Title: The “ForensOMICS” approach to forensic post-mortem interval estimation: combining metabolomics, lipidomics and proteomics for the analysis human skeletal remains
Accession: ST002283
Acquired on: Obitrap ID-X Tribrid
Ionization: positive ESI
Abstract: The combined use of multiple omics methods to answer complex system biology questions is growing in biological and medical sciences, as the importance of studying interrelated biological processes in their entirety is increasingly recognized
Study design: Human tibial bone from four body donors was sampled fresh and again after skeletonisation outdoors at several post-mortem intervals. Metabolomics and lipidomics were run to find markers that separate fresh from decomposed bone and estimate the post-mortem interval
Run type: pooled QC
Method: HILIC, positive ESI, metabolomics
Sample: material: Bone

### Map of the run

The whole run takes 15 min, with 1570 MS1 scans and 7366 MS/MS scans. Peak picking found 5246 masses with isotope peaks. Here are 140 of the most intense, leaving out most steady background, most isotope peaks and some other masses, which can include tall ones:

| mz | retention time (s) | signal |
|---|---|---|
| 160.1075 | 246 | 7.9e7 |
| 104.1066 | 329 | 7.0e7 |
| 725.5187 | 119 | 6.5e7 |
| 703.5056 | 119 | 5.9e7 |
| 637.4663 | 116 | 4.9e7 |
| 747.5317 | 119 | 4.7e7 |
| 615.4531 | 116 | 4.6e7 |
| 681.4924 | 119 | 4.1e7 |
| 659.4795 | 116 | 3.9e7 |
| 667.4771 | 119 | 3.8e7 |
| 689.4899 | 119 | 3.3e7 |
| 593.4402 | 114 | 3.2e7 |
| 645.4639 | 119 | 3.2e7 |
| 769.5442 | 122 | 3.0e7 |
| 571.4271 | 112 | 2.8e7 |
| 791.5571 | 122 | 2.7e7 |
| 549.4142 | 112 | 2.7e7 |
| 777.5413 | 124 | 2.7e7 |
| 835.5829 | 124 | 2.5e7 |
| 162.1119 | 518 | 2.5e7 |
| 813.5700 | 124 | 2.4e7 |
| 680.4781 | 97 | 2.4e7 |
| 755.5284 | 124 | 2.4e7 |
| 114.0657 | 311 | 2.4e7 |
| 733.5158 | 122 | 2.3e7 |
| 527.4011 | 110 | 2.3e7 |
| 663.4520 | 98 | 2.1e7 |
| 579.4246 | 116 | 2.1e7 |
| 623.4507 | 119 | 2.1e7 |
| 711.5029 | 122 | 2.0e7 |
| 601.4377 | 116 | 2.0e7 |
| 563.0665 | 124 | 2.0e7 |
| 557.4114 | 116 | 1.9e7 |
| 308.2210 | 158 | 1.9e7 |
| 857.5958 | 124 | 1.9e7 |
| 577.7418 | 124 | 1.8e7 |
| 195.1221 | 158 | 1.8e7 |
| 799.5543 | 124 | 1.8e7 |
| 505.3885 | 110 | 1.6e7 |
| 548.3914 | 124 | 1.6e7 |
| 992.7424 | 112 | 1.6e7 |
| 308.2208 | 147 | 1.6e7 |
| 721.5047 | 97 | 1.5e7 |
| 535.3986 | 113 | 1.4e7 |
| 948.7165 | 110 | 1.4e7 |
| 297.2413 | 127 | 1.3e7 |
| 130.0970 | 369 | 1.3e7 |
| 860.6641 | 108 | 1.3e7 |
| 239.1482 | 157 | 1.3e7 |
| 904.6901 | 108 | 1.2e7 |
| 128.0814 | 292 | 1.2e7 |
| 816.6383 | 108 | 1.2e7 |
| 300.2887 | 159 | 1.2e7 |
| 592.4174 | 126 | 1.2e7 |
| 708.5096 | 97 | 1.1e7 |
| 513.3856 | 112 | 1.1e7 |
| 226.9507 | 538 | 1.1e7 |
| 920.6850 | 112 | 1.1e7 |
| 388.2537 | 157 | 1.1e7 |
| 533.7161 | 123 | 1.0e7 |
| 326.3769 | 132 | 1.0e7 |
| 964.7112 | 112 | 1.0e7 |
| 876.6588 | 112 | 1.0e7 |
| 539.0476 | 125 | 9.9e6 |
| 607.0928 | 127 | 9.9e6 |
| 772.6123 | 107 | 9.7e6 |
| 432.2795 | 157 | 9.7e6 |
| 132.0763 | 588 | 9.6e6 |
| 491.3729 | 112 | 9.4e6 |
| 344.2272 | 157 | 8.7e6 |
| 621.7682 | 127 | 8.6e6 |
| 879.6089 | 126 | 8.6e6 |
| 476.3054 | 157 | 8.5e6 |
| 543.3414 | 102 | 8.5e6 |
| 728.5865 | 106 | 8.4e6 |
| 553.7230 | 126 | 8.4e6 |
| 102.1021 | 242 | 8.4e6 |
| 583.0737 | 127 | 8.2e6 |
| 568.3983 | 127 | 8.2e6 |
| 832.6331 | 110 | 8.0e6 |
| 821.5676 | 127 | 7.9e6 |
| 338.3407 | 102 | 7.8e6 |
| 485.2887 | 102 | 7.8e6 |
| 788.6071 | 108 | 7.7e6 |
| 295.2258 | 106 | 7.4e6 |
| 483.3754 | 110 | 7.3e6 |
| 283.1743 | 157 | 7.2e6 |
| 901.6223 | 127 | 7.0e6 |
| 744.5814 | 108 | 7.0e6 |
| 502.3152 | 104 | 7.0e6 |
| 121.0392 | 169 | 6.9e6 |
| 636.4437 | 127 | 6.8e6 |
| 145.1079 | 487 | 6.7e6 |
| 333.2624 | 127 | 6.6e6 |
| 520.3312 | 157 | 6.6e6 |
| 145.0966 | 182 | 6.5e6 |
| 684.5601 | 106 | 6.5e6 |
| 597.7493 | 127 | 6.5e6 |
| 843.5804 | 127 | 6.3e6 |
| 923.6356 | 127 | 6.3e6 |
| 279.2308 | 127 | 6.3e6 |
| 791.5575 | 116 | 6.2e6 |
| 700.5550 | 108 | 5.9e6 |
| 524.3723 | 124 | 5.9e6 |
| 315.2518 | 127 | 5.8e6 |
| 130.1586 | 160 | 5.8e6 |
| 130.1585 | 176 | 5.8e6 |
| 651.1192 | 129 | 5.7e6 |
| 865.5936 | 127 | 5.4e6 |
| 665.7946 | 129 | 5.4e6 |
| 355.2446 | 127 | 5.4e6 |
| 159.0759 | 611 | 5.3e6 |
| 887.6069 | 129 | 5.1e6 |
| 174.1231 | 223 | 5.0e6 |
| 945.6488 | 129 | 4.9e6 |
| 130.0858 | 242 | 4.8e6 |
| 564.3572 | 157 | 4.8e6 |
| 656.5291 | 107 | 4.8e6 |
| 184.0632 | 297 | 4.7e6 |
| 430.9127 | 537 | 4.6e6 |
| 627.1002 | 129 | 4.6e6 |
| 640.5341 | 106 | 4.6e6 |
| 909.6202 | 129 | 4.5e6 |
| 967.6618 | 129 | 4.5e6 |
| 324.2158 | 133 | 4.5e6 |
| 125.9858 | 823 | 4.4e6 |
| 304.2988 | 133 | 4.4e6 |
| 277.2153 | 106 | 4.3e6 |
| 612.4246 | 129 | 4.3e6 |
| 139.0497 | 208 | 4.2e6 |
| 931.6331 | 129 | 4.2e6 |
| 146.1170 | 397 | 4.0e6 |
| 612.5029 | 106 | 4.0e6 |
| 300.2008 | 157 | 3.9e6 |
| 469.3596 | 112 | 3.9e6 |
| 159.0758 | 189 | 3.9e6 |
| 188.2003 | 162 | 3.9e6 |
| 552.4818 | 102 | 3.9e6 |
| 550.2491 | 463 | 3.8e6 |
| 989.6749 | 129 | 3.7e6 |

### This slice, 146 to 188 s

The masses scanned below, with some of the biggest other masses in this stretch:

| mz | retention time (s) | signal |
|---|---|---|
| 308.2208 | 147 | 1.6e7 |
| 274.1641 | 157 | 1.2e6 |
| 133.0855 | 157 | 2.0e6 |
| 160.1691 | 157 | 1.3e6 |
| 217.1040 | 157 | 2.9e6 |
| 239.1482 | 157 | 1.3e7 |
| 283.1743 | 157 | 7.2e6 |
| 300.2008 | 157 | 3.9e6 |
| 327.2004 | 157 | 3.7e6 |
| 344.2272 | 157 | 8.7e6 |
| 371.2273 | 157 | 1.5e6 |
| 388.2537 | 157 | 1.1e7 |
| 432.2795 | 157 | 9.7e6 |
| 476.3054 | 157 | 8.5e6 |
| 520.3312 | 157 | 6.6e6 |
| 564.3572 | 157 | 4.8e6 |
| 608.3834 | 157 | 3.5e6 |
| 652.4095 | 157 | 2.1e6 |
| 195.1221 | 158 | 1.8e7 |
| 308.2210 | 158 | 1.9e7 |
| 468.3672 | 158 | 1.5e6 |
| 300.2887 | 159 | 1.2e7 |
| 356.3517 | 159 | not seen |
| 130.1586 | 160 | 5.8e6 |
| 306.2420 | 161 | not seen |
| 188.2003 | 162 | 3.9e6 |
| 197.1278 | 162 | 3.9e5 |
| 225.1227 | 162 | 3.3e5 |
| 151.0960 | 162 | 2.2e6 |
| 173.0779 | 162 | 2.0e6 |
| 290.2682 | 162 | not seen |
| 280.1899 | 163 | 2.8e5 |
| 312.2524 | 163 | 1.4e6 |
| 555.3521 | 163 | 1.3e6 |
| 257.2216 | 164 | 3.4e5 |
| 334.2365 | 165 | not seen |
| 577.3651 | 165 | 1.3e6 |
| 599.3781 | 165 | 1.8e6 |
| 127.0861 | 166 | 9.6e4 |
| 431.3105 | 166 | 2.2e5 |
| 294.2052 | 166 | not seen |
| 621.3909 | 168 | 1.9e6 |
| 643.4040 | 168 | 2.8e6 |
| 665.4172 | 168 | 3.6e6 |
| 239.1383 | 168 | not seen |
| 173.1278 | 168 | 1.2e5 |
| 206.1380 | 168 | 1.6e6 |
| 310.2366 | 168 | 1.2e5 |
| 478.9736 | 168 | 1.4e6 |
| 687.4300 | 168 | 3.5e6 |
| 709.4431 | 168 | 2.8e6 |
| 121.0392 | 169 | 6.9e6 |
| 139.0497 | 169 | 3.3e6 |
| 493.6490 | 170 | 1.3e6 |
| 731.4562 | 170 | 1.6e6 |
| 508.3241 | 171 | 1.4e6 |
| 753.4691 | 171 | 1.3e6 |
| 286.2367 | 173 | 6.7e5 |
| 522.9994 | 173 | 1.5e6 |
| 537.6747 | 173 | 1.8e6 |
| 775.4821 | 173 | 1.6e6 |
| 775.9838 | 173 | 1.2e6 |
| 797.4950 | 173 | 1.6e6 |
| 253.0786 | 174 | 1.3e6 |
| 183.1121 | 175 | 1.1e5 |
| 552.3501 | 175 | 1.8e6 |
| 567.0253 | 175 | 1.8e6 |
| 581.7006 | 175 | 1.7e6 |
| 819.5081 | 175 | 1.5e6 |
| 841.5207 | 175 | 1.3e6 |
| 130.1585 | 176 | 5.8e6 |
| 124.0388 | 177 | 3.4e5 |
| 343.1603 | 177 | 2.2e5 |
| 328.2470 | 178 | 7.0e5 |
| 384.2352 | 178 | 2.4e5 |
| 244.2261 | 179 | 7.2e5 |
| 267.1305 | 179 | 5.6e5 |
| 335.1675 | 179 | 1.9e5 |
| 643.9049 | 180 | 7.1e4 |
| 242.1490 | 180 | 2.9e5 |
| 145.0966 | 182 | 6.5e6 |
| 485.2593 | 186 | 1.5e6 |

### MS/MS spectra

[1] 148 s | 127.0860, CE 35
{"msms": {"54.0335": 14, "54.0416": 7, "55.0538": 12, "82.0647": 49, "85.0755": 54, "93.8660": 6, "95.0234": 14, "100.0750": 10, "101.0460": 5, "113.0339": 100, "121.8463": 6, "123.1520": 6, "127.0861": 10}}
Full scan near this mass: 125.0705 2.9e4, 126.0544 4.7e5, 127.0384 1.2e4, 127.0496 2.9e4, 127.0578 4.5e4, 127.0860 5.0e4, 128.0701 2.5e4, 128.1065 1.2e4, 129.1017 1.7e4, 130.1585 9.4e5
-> Likely formula C6H10N2O ([M+H]+, ion C6H11N2O+). The spectrum may be mixed.
Annotated peaks:
127.0861 precursor
100.0750 C5H10NO+ (HCN lost)
85.0755 C4H9N2+ (C2H2O lost)
82.0647 C5H8N+ (CH3NO lost)
55.0538 C4H7+ (C2H4N2O lost)
54.0335 C3H4N+ (C3H7NO lost)

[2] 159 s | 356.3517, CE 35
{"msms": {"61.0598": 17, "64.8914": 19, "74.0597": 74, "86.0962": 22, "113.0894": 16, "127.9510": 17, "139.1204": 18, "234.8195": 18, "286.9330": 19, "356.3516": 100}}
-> Composition C22H46NO2+; not identified further. A better scan would help confirm this.

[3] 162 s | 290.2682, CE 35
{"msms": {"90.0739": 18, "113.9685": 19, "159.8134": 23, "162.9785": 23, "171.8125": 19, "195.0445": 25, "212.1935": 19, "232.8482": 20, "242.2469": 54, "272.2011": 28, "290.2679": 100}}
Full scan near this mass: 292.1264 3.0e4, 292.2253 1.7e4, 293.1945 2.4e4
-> Likely formula C16H35NO3 ([M+H]+, ion C16H36NO3+).

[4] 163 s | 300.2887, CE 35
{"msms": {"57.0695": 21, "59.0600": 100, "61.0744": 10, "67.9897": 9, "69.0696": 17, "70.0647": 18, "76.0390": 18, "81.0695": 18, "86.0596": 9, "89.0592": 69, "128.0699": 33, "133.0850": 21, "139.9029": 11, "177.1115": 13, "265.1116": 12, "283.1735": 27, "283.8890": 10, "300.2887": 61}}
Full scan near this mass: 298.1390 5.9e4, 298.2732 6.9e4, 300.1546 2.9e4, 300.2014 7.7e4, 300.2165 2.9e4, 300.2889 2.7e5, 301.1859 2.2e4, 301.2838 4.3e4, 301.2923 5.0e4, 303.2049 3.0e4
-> Composition C18H38NO2+; not identified further. A better scan would help confirm this.

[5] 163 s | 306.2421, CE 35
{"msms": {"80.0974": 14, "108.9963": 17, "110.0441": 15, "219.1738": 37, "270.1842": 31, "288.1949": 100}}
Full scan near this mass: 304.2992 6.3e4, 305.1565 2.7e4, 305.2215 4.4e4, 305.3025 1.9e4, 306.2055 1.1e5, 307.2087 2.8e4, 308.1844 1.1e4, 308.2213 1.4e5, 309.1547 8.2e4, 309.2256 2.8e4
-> Composition C19H32NO2+; not identified further. A better scan would help confirm this.

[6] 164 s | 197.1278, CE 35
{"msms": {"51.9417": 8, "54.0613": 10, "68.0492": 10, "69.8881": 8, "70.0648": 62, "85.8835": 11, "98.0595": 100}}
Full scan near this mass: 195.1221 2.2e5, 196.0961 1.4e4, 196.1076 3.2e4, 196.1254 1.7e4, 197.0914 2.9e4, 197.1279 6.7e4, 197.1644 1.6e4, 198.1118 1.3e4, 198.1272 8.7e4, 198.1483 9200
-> Likely formula C10H16N2O2 ([M+H]+, ion C10H17N2O2+).
Ranked candidates for C10H16N2O2 [M+H]+:
Akodionine, CC(C)C1NC(=O)N2C(=O)CCCC12 (18%)
none of these (82%)
Annotated peaks:
98.0595 C5H8NO+ (C5H9NO lost)
70.0648 C4H8N+
68.0492 C4H6N+

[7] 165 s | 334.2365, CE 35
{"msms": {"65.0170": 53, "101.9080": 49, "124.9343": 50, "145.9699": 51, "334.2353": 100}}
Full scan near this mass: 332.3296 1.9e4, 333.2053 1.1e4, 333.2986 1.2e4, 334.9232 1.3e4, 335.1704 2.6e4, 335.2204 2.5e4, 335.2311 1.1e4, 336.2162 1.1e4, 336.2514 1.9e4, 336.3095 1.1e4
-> Best ion formula, uncertain: C20H32NO3+. Some main peaks are unassigned, so the spectrum may be mixed.

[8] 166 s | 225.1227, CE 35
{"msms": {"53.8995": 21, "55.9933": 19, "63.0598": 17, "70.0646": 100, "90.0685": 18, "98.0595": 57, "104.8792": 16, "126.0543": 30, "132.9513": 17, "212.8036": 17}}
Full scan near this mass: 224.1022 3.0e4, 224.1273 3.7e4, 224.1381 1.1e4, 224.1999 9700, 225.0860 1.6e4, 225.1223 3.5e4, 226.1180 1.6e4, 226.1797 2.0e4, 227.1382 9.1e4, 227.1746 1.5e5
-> Tentatively Enallylpropymal, C=CCC1(C(C)C)C(=O)NC(=O)N(C)C1=O (C11H16N2O3, [M+H]+). A better scan would help confirm this.
Ranked candidates for C11H16N2O3 [M+H]+:
Enallylpropymal, C=CCC1(C(C)C)C(=O)NC(=O)N(C)C1=O (54%)
O=CC1CCCN1C(=O)C1CCCN1C=O (3%)
none of these (43%)
Annotated peaks:
126.0543 C6H8NO2+ (C5H9NO lost)
98.0595 C5H8NO+
70.0646 C4H8N+

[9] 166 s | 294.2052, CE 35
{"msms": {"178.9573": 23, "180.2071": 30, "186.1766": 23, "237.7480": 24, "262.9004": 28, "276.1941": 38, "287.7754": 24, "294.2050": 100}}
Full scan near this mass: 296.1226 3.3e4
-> Composition C17H28NO3+; not identified further.

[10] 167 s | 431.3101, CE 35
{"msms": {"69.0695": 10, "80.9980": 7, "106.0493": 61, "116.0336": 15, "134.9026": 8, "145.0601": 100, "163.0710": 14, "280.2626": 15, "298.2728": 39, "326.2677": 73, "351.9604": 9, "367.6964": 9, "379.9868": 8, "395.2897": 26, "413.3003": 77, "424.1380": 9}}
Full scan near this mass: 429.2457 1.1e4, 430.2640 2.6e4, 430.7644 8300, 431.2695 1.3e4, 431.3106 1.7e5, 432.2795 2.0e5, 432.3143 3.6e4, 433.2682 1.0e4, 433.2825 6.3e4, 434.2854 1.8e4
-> Likely formula C22H42N2O6 ([M+H]+, ion C22H43N2O6+). Class: Carboxylic acids and derivatives.
Annotated peaks:
326.2677 C19H36NO3+
298.2728 C18H36NO2+
280.2626 C18H34NO+
163.0710 C5H11N2O4+
145.0601 C5H9N2O3+
116.0336 C4H6NO3+
106.0493 C3H8NO3+
69.0695 C5H9+

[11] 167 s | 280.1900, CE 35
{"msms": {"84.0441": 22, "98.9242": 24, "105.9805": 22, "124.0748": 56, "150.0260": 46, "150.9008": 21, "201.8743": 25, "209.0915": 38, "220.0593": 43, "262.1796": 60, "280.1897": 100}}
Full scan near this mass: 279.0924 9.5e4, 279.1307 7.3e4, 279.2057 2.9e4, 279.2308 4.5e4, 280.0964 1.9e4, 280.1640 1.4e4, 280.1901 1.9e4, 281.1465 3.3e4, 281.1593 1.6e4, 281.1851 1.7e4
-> Best ion formula, uncertain: C16H26NO3+. The spectrum may be mixed.

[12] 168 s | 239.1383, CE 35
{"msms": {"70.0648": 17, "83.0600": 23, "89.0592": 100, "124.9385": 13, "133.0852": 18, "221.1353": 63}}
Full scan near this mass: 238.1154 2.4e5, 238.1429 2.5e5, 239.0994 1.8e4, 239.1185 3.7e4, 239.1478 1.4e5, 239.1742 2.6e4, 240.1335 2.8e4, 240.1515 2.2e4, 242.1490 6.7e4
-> Best ion formula, uncertain: C12H19N2O3+.
Annotated peaks:
83.0600 C4H7N2+
70.0648 C4H8N+

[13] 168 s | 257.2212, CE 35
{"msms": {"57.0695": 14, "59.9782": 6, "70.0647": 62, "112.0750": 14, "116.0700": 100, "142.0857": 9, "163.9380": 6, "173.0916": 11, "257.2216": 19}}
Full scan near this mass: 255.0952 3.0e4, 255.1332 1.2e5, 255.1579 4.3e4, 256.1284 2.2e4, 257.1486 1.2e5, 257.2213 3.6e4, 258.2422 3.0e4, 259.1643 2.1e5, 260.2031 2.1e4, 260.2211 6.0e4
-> Best ion formula, uncertain: C14H29N2O2+. The spectrum may be mixed.
Annotated peaks:
257.2216 precursor
142.0857 C7H12NO2+
116.0700 C5H10NO2+
112.0750 C6H10NO+
70.0647 C4H8N+
57.0695 C4H9+

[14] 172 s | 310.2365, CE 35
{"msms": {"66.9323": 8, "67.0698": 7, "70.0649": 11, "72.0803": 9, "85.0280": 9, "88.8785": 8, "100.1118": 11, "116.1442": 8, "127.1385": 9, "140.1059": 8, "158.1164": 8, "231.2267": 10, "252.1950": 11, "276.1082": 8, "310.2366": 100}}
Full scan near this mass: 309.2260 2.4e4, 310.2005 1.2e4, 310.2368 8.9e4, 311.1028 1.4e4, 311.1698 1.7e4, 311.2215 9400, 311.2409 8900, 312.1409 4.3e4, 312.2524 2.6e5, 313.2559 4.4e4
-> Best ion formula, uncertain: C18H32NO3+.
Ranked candidates:
CCN(CC)CCOC(=O)C(CC1CCCO1)CC1CCCO1 as [M+H-H2O]+ (16%)
CN(C)CCOC(=O)CC1(C2CCC(O)CC2)C=CCCC1 as [M+H]+ (5%)
none of these (79%)
Annotated peaks:
310.2366 precursor
252.1950 C15H26NO2+ (C3H6O lost)
158.1164 C8H16NO2+
140.1059 C8H14NO+
100.1118 C6H14N+
85.0280 C4H5O2+
72.0803 C4H10N+
70.0649 C4H8N+

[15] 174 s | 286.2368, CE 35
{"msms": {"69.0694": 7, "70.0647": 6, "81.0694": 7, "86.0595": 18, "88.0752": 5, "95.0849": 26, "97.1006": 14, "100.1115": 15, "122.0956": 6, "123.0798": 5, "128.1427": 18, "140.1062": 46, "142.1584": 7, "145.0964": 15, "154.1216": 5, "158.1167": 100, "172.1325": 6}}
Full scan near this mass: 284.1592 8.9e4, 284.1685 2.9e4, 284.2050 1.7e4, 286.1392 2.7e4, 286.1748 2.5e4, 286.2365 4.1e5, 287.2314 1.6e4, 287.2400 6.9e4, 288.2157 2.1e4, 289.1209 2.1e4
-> Likely formula C16H31NO3 ([M+H]+, ion C16H32NO3+).
Annotated peaks:
172.1325 C9H18NO2+
158.1167 C8H16NO2+
154.1216 C9H16NO+
142.1584 C9H20N+
140.1062 C8H14NO+
128.1427 C8H18N+
123.0798 C8H11O+
122.0956 C8H12N+
100.1115 C6H14N+
97.1006 C7H13+
95.0849 C7H11+
88.0752 C4H10NO+
86.0595 C4H8NO+
81.0694 C6H9+
70.0647 C4H8N+
69.0694 C5H9+

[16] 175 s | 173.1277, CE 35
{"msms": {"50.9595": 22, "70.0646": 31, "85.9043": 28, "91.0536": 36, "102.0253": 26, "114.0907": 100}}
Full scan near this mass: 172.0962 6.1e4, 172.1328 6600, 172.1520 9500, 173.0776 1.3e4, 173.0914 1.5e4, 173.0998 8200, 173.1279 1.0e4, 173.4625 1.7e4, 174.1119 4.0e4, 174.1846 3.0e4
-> Likely formula C8H16N2O2 ([M+H]+, ion C8H17N2O2+). The spectrum may be mixed.
Annotated peaks:
114.0907 C6H12NO+ (C2H5NO lost)
91.0536 C7H7+
70.0646 C4H8N+

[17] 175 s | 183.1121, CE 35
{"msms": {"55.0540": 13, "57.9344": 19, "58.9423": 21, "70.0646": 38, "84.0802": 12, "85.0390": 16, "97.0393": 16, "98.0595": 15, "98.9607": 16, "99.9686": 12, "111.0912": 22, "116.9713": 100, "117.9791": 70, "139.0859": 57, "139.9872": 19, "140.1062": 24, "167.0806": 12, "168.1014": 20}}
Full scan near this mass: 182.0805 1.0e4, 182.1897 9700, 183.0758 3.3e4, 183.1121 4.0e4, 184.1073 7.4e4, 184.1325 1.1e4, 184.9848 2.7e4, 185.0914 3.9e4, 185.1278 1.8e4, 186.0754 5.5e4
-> Best ion formula, uncertain: C9H15N2O2+. A better scan would help confirm this. Some main peaks are unassigned, so the spectrum may be mixed.

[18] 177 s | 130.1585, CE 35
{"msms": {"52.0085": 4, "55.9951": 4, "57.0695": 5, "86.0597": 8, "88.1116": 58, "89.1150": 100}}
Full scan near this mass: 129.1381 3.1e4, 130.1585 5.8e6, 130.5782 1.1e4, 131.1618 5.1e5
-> Composition C8H20N+; not identified further. Some main peaks are unassigned, so the spectrum may be mixed.

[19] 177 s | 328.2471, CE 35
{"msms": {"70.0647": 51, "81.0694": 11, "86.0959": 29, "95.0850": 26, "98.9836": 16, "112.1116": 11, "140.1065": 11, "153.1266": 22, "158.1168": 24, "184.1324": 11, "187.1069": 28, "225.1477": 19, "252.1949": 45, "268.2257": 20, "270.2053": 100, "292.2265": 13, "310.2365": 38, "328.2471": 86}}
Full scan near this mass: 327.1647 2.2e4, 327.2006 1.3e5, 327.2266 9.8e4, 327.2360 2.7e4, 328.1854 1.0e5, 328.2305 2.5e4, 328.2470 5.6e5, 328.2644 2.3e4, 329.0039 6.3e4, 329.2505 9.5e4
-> Likely formula C18H33NO4 ([M+H]+, ion C18H34NO4+).
Annotated peaks:
328.2471 precursor
310.2365 C18H32NO3+ (H2O lost)
292.2265 C18H30NO2+ (2 H2O lost)
270.2053 C15H28NO3+ (C3H6O lost)
268.2257 C16H30NO2+ (C2H4O2 lost)
252.1949 C15H26NO2+ (C3H8O2 lost)
225.1477 C13H21O3+
184.1324 C10H18NO2+
158.1168 C8H16NO2+
153.1266 C10H17O+
140.1065 C8H14NO+
112.1116 C7H14N+
95.0850 C7H11+
86.0959 C5H12N+
81.0694 C6H9+
70.0647 C4H8N+

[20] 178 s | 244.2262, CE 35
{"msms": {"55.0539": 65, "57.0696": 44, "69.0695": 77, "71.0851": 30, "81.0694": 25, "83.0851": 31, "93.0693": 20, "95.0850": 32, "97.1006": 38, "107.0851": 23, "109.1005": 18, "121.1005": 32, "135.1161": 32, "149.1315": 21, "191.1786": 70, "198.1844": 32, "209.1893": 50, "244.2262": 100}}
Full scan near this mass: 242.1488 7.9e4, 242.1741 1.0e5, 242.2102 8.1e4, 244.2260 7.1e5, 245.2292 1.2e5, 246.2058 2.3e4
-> Composition C14H30NO2+; not identified further. Class: Fatty Acyls.
Annotated peaks:
244.2262 precursor
209.1893 C14H25O+ (H2O + NH3 lost)
198.1844 C12H24NO+ (C2H6O lost)
191.1786 C14H23+ (2 H2O + NH3 lost)
149.1315 C11H17+
121.1005 C9H13+
109.1005 C8H13+
107.0851 C8H11+
97.1006 C7H13+
95.0850 C7H11+
93.0693 C7H9+
83.0851 C6H11+
81.0694 C6H9+
71.0851 C5H11+
69.0695 C5H9+
57.0696 C4H9+
55.0539 C4H7+

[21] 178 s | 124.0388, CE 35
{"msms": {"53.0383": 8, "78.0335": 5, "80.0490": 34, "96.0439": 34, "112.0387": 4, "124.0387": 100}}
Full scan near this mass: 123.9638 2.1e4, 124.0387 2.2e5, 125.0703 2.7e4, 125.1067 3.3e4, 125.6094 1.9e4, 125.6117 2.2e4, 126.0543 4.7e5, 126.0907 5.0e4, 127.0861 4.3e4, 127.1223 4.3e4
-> [M+H]+ of C6H5NO2, probably nicotinic acid, O=C(O)c1cccnc1. Class: Pyridines and derivatives.
Ranked candidates for C6H5NO2 [M+H]+:
nicotinic acid, O=C(O)c1cccnc1 (75%)
Isonicotinic acid, O=C(O)c1ccncc1 (7%)
1,4-dihydrofuro[3,4-b]pyrrol-6-one, O=C1OCc2cc[nH]c21 (3%)
none of these (15%)
Annotated peaks:
124.0387 precursor
96.0439 C5H6NO+ (CO lost)
80.0490 C5H6N+ (CO2 lost)
78.0335 C5H4N+ (CH2O2 lost)
53.0383 C4H5+ (C2HNO2 lost)

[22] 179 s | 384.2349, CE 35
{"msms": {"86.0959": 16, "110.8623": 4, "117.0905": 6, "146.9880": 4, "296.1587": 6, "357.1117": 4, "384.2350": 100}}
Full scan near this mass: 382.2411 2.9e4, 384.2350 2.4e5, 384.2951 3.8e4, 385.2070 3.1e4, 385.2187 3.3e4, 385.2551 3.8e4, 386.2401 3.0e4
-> Likely formula C18H35NO6 ([M+Na]+, ion C18H35NNaO6+). Class: Carboxylic acids and derivatives. Another ion of the same compound would help confirm this.
Annotated peaks:
384.2350 precursor
117.0905 C6H13O2+
86.0959 C5H12N+

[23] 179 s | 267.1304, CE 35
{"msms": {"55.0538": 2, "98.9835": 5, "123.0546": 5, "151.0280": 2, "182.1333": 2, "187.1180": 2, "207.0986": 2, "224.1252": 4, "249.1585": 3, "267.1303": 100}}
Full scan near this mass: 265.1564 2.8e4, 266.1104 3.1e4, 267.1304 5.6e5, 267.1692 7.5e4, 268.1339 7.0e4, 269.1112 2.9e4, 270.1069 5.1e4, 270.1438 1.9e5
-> Best ion formula, uncertain: C11H20N2NaO4+. A better scan would help confirm this.
Annotated peaks:
267.1303 precursor
224.1252 C10H19NNaO3+ (HNCO lost)
207.0986 C10H16NaO3+ (CH4N2O lost)
123.0546 C6H7N2O+
55.0538 C4H7+

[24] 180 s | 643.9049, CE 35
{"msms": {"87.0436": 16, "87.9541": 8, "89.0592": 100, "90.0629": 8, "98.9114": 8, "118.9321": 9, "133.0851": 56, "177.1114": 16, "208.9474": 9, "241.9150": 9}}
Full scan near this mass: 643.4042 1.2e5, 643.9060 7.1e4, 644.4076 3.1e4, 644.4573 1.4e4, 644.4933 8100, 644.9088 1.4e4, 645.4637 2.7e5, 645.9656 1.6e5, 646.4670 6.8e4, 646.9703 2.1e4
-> No annotation. The spectrum may be mixed.

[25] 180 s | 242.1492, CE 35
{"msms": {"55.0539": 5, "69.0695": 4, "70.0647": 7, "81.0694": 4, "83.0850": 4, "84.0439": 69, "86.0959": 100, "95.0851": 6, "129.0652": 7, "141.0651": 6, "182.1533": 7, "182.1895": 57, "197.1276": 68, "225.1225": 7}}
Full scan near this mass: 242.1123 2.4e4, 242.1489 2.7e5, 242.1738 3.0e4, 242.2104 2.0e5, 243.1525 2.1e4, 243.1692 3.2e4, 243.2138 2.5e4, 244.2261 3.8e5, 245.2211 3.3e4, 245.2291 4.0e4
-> Tentatively CC(C)CC1NC(=O)C(CCC(N)=O)NC1=O or a related isomer (C11H19N3O3, [M+H]+). Class: Carboxylic acids and derivatives.
Annotated peaks:
225.1225 C11H17N2O3+ (NH3 lost)
197.1276 C10H17N2O2+ (CH3NO lost)
141.0651 C6H9N2O2+
129.0652 C5H9N2O2+
95.0851 C7H11+
86.0959 C5H12N+
84.0439 C4H6NO+
83.0850 C6H11+
81.0694 C6H9+
70.0647 C4H8N+
69.0695 C5H9+
55.0539 C4H7+

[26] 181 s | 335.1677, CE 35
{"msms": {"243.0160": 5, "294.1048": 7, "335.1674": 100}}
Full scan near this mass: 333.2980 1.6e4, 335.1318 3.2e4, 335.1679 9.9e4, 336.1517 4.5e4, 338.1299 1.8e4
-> Composition C14H24N4NaO4+; not identified further. Another ion of the same compound would help confirm this.

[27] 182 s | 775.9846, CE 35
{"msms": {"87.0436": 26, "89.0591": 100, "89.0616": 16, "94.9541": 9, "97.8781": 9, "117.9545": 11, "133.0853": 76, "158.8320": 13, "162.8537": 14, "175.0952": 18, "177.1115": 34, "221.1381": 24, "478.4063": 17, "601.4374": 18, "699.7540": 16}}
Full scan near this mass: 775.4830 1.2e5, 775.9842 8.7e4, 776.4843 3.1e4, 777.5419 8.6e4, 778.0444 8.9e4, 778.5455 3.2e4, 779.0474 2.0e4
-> No confident match or formula. The spectrum may be mixed.

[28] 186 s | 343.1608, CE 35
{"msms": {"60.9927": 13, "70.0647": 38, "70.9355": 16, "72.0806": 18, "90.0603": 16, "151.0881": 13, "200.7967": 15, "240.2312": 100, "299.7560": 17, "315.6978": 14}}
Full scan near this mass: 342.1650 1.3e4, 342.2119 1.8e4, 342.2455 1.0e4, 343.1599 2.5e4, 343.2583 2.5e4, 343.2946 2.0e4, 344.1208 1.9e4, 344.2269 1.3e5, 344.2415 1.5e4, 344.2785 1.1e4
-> Best ion formula, uncertain: C14H23N4O6+. A better scan would help confirm this. Some main peaks are unassigned, so the spectrum may be mixed. The spectrum may be mixed.

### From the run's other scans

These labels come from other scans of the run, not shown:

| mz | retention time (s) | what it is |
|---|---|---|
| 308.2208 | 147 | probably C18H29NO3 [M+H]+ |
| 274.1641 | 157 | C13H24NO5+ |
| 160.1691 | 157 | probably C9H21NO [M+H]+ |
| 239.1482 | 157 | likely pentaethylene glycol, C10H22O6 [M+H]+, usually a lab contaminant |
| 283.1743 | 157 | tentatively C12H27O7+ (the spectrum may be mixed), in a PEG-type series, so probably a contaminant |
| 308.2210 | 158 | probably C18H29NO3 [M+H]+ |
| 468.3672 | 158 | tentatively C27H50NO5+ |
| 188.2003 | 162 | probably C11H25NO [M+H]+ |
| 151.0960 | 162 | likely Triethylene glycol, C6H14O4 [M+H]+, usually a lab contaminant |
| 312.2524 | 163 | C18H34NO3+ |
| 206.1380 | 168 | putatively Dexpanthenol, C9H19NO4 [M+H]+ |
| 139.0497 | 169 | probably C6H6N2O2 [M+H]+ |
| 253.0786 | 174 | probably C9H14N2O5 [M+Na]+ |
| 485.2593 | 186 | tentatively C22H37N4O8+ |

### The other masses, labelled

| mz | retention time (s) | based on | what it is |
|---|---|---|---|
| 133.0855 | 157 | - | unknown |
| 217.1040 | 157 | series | probably a PEG-type polymer or detergent, one of a series 44.026 Da apart in neutral mass |
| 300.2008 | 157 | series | probably a PEG-type polymer or detergent, one of a series 44.026 Da apart in neutral mass |
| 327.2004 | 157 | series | probably a PEG-type polymer or detergent, one of a series 44.026 Da apart in neutral mass |
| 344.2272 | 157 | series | probably a PEG-type polymer or detergent, one of a series 44.026 Da apart in neutral mass |
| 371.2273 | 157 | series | probably a PEG-type polymer or detergent, one of a series 44.026 Da apart in neutral mass |
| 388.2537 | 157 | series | probably a PEG-type polymer or detergent, one of a series 44.026 Da apart in neutral mass |
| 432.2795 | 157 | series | probably a PEG-type polymer or detergent, one of a series 44.026 Da apart in neutral mass |
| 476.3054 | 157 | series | probably a PEG-type polymer or detergent, one of a series 44.026 Da apart in neutral mass |
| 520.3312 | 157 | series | probably a PEG-type polymer or detergent, one of a series 44.026 Da apart in neutral mass |
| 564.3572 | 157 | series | probably a PEG-type polymer or detergent, one of a series 44.026 Da apart in neutral mass |
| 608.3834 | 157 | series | probably a PEG-type polymer or detergent, one of a series 44.026 Da apart in neutral mass |
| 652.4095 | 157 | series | probably a PEG-type polymer or detergent, one of a series 44.026 Da apart in neutral mass |
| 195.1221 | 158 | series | probably a PEG-type polymer or detergent, one of a series 44.026 Da apart in neutral mass |
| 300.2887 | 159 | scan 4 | probably C18H38NO2+ |
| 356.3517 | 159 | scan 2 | probably C22H46NO2+ (not in the survey scan, so doubtful) |
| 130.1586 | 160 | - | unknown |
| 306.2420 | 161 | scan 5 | probably C19H32NO2+ (not in the survey scan, so doubtful) |
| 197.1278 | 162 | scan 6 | probably C10H16N2O2 [M+H]+ |
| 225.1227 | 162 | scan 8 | tentatively Enallylpropymal, C11H16N2O3 [M+H]+ |
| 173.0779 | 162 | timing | probably [M+Na]+ of the molecule that gives 151.0960 (likely Triethylene glycol), usually a lab contaminant |
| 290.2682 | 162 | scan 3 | probably C16H35NO3 [M+H]+ (not in the survey scan, so doubtful) |
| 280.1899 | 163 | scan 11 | tentatively C16H26NO3+ (the spectrum may be mixed) |
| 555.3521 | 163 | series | probably a PEG-type polymer or detergent, one of a series 44.026 Da apart in neutral mass |
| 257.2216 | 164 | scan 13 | tentatively C14H29N2O2+ (the spectrum may be mixed) |
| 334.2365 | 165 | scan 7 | tentatively C20H32NO3+ (the spectrum may be mixed) (not in the survey scan, so doubtful) |
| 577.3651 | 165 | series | probably a PEG-type polymer or detergent, one of a series 44.026 Da apart in neutral mass |
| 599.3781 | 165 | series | probably a PEG-type polymer or detergent, one of a series 44.026 Da apart in neutral mass |
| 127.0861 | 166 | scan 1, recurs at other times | probably C6H10N2O [M+H]+ (the spectrum may be mixed) (perhaps background, or a peak's tail) |
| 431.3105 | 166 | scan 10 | probably C22H42N2O6 [M+H]+ |
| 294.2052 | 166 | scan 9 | probably C17H28NO3+ (not in the survey scan, so doubtful) |
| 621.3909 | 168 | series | probably a PEG-type polymer or detergent, one of a series 44.026 Da apart in neutral mass |
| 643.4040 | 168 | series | probably a PEG-type polymer or detergent, one of a series 44.026 Da apart in neutral mass |
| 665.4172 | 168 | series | probably a PEG-type polymer or detergent, one of a series 44.026 Da apart in neutral mass |
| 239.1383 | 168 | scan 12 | tentatively C12H19N2O3+ (not in the survey scan, so doubtful) |
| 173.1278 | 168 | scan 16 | probably C8H16N2O2 [M+H]+ (the spectrum may be mixed) |
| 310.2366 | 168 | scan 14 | tentatively C18H32NO3+ |
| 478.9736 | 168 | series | probably a PEG-type polymer or detergent, one of a series 44.026 Da apart in neutral mass |
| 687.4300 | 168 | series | probably a PEG-type polymer or detergent, one of a series 44.026 Da apart in neutral mass |
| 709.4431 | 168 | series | probably a PEG-type polymer or detergent, one of a series 44.026 Da apart in neutral mass |
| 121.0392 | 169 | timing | probably [M+H-H2O]+ of the molecule that gives 139.0497 (C6H6N2O2) |
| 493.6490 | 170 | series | probably a PEG-type polymer or detergent, one of a series 44.026 Da apart in neutral mass |
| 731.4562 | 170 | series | probably a PEG-type polymer or detergent, one of a series 44.026 Da apart in neutral mass |
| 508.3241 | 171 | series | probably a PEG-type polymer or detergent, one of a series 44.026 Da apart in neutral mass |
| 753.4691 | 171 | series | probably a PEG-type polymer or detergent, one of a series 44.026 Da apart in neutral mass |
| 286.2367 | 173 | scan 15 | probably C16H31NO3 [M+H]+ |
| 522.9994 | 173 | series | probably a PEG-type polymer or detergent, one of a series 44.026 Da apart in neutral mass |
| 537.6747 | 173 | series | probably a PEG-type polymer or detergent, one of a series 44.026 Da apart in neutral mass |
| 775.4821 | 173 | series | probably a PEG-type polymer or detergent, one of a series 44.026 Da apart in neutral mass |
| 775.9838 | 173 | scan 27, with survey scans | probably an isotope peak of 775.4821 |
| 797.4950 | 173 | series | probably a PEG-type polymer or detergent, one of a series 44.026 Da apart in neutral mass |
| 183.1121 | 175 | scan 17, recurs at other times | tentatively C9H15N2O2+ (the spectrum may be mixed) (perhaps background, or a peak's tail) |
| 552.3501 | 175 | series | probably a PEG-type polymer or detergent, one of a series 44.026 Da apart in neutral mass |
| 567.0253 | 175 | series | probably a PEG-type polymer or detergent, one of a series 44.026 Da apart in neutral mass |
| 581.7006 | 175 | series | probably a PEG-type polymer or detergent, one of a series 44.026 Da apart in neutral mass |
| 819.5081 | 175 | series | probably a PEG-type polymer or detergent, one of a series 44.026 Da apart in neutral mass |
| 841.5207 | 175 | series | probably a PEG-type polymer or detergent, one of a series 44.026 Da apart in neutral mass |
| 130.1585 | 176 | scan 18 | probably C8H20N+ (the spectrum may be mixed) |
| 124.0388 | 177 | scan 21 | likely nicotinic acid, C6H5NO2 [M+H]+ |
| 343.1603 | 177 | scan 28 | tentatively C14H23N4O6+ (the spectrum may be mixed) |
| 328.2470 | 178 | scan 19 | probably C18H33NO4 [M+H]+ |
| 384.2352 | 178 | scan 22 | probably C18H35NO6 [M+Na]+ |
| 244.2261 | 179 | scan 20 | C14H30NO2+ |
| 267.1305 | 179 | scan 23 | tentatively C11H20N2NaO4+ |
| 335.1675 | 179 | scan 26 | probably C14H24N4NaO4+ |
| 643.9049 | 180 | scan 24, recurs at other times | unknown (perhaps background, or a peak's tail) |
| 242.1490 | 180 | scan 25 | tentatively CC(C)CC1NC(=O)C(CCC(N)=O)NC1=O or an isomer, C11H19N3O3 [M+H]+ |
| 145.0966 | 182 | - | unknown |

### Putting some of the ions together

- At 162 s, 2 masses probably come from one molecule, likely Triethylene glycol (C6H14O4), usually a lab contaminant: 151.0960 [M+H]+ and 173.0779 [M+Na]+.
- At 169 s, 2 masses probably come from one molecule, C6H6N2O2: 139.0497 [M+H]+ and 121.0392 [M+H-H2O]+.